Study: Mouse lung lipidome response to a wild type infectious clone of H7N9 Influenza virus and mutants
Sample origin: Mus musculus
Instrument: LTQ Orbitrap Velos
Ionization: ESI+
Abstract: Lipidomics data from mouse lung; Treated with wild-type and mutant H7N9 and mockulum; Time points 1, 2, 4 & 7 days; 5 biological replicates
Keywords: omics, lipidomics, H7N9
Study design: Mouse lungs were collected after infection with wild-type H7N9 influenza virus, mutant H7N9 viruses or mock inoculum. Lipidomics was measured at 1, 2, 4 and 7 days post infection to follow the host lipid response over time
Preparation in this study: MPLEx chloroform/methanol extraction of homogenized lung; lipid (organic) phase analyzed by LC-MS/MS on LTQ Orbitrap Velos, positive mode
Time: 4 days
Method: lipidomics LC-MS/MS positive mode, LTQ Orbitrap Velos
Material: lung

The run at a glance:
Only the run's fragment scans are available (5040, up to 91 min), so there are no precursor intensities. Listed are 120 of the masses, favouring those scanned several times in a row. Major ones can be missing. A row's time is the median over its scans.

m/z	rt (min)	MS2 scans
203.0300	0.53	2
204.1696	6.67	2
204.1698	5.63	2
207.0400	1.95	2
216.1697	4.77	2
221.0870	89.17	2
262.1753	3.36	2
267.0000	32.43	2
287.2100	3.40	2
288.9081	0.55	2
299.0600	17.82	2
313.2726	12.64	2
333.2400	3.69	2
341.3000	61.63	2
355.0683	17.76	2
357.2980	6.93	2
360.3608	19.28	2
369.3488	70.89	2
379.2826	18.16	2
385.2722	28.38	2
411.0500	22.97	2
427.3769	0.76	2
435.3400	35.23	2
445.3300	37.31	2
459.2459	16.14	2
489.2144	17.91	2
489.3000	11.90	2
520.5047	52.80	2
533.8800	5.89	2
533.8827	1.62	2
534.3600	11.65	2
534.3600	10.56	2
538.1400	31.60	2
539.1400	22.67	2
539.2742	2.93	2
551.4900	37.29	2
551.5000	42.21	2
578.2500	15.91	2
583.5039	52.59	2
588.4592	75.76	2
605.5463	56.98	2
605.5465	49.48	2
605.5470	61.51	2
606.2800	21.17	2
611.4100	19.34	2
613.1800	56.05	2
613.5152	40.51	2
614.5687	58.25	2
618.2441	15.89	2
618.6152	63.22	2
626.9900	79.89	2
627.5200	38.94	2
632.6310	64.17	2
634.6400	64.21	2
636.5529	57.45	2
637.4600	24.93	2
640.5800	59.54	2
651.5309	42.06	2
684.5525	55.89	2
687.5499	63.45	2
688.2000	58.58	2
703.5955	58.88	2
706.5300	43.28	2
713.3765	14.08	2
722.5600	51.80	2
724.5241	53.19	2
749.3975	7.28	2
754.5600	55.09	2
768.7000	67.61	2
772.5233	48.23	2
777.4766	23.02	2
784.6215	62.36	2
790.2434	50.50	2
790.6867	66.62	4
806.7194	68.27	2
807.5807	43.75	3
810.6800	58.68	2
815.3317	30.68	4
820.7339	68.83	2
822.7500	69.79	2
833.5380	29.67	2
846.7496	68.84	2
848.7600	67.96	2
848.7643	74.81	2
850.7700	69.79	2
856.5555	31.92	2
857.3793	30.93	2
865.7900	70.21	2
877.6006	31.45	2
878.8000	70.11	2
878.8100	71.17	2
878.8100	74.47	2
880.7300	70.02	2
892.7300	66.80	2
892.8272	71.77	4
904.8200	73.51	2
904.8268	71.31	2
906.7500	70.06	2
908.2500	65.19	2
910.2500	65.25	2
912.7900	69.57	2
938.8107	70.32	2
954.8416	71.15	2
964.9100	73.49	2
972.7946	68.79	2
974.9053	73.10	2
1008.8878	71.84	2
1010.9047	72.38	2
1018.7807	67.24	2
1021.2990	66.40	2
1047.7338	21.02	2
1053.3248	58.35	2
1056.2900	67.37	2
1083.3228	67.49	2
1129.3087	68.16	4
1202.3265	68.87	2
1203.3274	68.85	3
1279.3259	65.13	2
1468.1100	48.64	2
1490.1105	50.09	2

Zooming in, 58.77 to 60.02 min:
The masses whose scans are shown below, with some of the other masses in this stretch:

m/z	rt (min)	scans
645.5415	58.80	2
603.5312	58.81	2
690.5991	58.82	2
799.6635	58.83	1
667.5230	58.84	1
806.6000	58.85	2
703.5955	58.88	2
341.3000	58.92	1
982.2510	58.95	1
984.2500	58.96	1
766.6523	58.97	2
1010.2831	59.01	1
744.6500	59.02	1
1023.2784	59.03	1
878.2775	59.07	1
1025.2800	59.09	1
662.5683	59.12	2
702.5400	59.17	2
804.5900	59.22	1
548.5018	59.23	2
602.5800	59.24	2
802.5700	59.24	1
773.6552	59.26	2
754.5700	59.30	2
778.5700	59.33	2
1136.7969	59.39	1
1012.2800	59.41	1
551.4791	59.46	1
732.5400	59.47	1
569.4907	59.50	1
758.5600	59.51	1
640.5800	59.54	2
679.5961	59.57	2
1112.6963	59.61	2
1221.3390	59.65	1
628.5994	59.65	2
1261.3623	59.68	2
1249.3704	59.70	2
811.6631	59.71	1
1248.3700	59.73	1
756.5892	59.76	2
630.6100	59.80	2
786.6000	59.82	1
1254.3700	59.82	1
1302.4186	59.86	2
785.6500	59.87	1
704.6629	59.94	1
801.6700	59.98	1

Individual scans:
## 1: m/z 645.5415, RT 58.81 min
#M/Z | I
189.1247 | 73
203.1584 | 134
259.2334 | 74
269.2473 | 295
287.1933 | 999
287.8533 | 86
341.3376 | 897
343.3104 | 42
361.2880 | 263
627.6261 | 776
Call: Ion formula C41H73O5+; adduct and structure open. This scan alone may not settle the call. Much of the strong signal is not assigned to this ion.

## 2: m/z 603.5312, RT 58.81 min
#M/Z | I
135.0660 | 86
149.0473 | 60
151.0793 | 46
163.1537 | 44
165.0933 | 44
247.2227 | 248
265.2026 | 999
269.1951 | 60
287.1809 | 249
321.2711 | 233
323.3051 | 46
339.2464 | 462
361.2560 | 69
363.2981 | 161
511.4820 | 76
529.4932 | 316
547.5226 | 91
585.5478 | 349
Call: Tentative composition C39H71O4+. Much of the strong signal is not assigned to this ion.

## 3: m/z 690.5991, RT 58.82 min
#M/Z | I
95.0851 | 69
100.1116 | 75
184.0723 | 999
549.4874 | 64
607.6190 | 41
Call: Small ions: 100.1116 C6H14N+, 95.0851 C7H11+.

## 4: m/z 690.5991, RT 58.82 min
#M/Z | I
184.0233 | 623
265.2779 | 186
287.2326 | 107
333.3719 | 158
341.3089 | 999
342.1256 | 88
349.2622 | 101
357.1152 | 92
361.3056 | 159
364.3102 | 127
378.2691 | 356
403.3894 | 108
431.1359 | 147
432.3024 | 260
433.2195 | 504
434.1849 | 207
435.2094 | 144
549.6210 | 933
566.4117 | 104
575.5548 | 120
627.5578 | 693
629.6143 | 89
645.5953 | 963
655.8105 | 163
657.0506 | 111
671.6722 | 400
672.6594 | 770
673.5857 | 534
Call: Tentative composition C43H80NO5+.

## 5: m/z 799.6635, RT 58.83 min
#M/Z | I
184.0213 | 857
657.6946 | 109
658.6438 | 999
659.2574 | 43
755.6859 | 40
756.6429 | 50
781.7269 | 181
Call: Ion formula C46H92N2O6P+; adduct and structure open. This scan alone may not settle the call.

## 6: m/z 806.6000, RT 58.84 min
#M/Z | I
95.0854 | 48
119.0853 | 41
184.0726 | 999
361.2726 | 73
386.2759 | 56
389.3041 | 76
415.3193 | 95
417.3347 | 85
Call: Tentative composition C47H85NO7P+.
Assigned peaks:
  417.3347: C27H45O3+
  415.3193: C27H43O3+
  389.3041: C25H41O3+
  361.2726: C23H37O3+
  184.0726: C5H15NO4P+
  119.0853: C9H11+
  95.0854: C7H11+

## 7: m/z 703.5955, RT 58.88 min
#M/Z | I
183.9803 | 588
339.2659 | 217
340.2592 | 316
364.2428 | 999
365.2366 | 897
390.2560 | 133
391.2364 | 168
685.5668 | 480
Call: Tentative composition C43H79N2O5+. This ion alone may not settle the call.

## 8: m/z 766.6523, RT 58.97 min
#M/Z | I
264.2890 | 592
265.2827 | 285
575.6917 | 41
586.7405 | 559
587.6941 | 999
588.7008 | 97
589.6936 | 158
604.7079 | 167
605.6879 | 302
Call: Ion formula C46H88NO7+; adduct and structure open. This scan alone may not settle the call. Much of the strong signal is not assigned to this ion.

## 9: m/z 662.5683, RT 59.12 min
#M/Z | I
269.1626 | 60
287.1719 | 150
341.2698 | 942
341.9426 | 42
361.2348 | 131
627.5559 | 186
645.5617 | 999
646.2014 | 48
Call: Tentative composition C41H76NO5+. This scan alone may not settle the call.
Assigned peaks:
  627.5559: C41H73NO3+•
  361.2348: C22H33O4+
  341.2698: C23H35NO+•

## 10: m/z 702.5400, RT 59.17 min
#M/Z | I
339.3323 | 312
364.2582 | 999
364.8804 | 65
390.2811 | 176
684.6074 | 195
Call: Ion formula C39H77NO7P+; adduct and structure open. Likely class: Glycerophospholipids. This scan alone may not settle the call.
Assigned peaks:
  364.2582: C18H39NO4P+

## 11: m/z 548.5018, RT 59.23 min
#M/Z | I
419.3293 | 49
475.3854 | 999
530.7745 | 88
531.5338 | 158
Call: Ion formula C35H66NO3+; adduct and structure open. This scan alone may not settle the call. Much of the strong signal is not assigned to this ion.

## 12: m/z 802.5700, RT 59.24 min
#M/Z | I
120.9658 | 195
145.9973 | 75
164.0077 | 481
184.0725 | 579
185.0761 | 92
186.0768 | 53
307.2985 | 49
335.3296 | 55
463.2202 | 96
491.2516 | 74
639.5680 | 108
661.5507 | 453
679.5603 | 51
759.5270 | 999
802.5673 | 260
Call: Tentative composition C45H82NNaO7P+. This scan alone may not settle the call.
Assigned peaks:
  802.5673: precursor
  759.5270: C43H77NaO7P+ (C2H5N lost)
  491.2516: C25H41NaO6P+
  463.2202: C23H37NaO6P+
  335.3296: C23H43O+
  307.2985: C21H39O+
  164.0077: C2H8NNaO4P+
  145.9973: C2H6NNaO3P+

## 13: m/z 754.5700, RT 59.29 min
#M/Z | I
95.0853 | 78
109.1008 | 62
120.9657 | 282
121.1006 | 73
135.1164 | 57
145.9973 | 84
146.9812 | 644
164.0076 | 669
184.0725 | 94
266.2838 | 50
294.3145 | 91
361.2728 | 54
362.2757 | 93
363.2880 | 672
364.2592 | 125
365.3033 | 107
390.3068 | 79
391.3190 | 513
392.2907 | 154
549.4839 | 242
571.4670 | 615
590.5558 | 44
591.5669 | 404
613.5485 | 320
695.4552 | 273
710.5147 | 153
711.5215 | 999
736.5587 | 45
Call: Tentative composition C43H81NO7P+.

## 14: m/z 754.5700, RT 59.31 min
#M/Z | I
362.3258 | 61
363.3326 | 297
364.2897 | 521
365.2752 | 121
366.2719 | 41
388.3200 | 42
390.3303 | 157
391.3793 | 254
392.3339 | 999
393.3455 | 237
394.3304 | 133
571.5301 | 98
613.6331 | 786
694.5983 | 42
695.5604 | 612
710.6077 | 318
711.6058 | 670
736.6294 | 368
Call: Tentative composition C43H81NO7P+.

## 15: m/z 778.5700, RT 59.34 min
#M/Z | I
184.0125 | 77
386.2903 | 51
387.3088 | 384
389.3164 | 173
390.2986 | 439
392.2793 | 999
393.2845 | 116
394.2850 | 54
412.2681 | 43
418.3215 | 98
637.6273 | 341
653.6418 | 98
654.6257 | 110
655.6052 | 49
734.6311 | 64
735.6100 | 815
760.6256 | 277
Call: Tentative composition C45H81NO7P+. This scan alone may not settle the call.

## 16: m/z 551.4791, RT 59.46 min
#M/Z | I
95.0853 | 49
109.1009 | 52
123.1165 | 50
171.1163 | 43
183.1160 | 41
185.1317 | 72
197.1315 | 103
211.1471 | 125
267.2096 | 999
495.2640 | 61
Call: Tentative composition C38H63O2+.
Structure candidates for C38H62O2 [M+H]+, most likely first:
  CCCCCCCCCCCCCCCCCC(=O)OCC=C(C)C=CC=C(C)C=CC1=C(C)C=CCC1(C)C (in silico): 0.18
  something else: 0.82
Assigned peaks:
  267.2096: C20H27+
  211.1471: C16H19+
  197.1315: C15H17+
  185.1317: C14H17+
  183.1160: C14H15+
  171.1163: C13H15+
  123.1165: C9H15+
  109.1009: C8H13+
  95.0853: C7H11+

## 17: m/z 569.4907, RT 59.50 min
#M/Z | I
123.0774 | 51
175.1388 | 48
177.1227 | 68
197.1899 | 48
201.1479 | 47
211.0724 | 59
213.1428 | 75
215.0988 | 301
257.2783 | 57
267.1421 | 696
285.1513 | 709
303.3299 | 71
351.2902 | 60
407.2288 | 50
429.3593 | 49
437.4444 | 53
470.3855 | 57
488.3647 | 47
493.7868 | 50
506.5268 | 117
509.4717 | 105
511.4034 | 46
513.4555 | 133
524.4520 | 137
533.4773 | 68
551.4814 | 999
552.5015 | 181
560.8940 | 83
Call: Tentative composition C38H65O3+.

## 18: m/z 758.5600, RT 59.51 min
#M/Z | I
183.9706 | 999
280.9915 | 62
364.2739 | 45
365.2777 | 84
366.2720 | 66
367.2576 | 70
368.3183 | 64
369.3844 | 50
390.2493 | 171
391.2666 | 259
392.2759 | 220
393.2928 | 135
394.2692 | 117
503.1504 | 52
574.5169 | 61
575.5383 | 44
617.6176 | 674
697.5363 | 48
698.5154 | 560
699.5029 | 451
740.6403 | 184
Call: Tentative composition C40H82NNaO8P+. This ion alone may not settle the call. Much of the strong signal is not assigned to this ion.

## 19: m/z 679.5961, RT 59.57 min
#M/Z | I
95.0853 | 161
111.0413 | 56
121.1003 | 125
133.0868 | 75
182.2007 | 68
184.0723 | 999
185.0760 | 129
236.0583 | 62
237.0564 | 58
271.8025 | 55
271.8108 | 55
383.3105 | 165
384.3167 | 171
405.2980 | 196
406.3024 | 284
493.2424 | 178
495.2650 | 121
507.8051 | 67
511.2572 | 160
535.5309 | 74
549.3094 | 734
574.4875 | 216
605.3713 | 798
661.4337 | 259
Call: Small ions: 121.1003 C9H13+, 95.0853 C7H11+.

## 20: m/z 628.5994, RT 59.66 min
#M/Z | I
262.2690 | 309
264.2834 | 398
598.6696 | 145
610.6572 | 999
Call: Ion formula C42H78NO2+; adduct and structure open. This scan alone may not settle the call. Much of the strong signal is not assigned to this ion.

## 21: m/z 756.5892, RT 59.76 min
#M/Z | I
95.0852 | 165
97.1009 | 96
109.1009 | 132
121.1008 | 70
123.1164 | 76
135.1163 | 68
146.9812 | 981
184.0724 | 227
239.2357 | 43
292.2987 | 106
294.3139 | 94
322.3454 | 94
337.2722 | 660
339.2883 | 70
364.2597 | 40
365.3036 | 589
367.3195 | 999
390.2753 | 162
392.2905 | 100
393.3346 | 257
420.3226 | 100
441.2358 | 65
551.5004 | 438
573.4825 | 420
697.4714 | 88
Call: Tentative composition C43H83NO7P+.
Assigned peaks:
  551.5004: C35H67O4+
  420.3226: C22H47NO4P+
  393.3346: C25H45O3+
  392.2905: C20H43NO4P+
  390.2753: C20H41NO4P+
  367.3195: C23H43O3+
  365.3036: C23H41O3+
  364.2597: C18H39NO4P+
  339.2883: C21H39O3+
  337.2722: C21H37O3+
  322.3454: C22H44N+
  294.3139: C20H40N+
  292.2987: C20H38N+
  239.2357: C16H31O+
  184.0724: C5H15NO4P+
  135.1163: C10H15+
  123.1164: C9H15+
  121.1008: C9H13+
  109.1009: C8H13+
  97.1009: C7H13+
  95.0852: C7H11+

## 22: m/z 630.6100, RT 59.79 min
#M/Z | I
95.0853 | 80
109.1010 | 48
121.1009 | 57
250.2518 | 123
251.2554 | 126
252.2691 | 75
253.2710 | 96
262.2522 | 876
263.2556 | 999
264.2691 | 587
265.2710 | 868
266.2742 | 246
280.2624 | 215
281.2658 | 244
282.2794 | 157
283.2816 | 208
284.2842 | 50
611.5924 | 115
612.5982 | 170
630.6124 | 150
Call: Small ions: 121.1009 C9H13+, 95.0853 C7H11+.

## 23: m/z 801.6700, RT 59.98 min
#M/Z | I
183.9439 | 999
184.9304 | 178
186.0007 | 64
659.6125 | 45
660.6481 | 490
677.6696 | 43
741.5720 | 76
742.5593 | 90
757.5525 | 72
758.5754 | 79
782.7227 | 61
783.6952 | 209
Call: Tentative composition C46H92N2O6P+. What was isolated is the M+2 isotope of that ion.

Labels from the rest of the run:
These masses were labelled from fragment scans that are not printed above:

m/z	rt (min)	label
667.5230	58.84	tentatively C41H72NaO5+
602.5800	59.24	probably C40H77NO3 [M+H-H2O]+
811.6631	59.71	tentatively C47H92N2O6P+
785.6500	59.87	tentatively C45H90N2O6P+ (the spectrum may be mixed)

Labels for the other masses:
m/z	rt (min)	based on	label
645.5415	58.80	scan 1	probably C41H73O5+ (the spectrum may be mixed)
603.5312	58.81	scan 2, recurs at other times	tentatively C39H71O4+ (the spectrum may be mixed) (perhaps background, or a peak's tail)
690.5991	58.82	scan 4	tentatively C43H80NO5+
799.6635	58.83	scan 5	probably C46H92N2O6P+
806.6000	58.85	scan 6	tentatively C47H85NO7P+
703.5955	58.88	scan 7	tentatively C43H79N2O5+
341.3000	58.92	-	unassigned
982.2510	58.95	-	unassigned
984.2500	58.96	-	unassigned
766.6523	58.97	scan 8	probably C46H88NO7+ (the spectrum may be mixed)
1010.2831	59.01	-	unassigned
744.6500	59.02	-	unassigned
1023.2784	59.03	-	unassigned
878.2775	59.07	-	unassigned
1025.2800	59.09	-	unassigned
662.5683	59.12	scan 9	tentatively C41H76NO5+
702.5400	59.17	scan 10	probably C39H77NO7P+
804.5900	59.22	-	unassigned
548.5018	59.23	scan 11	probably C35H66NO3+ (the spectrum may be mixed)
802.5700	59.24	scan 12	tentatively C45H82NNaO7P+
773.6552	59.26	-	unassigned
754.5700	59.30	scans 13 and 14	tentatively C43H81NO7P+
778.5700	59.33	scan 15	tentatively C45H81NO7P+
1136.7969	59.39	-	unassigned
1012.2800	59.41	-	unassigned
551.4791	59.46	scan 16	tentatively C38H63O2+
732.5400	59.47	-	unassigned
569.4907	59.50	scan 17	tentatively C38H65O3+
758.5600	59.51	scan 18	tentatively C40H82NNaO8P+ (the spectrum may be mixed)
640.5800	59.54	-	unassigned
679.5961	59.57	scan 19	unassigned
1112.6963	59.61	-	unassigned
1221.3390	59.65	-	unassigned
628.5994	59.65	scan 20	probably C42H78NO2+ (the spectrum may be mixed)
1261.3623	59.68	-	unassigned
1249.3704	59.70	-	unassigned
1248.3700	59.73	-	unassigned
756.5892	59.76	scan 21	tentatively C43H83NO7P+
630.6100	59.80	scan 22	unassigned
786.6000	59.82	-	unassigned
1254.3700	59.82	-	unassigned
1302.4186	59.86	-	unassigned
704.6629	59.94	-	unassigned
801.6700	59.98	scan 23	perhaps an isotope peak of C46H92N2O6P+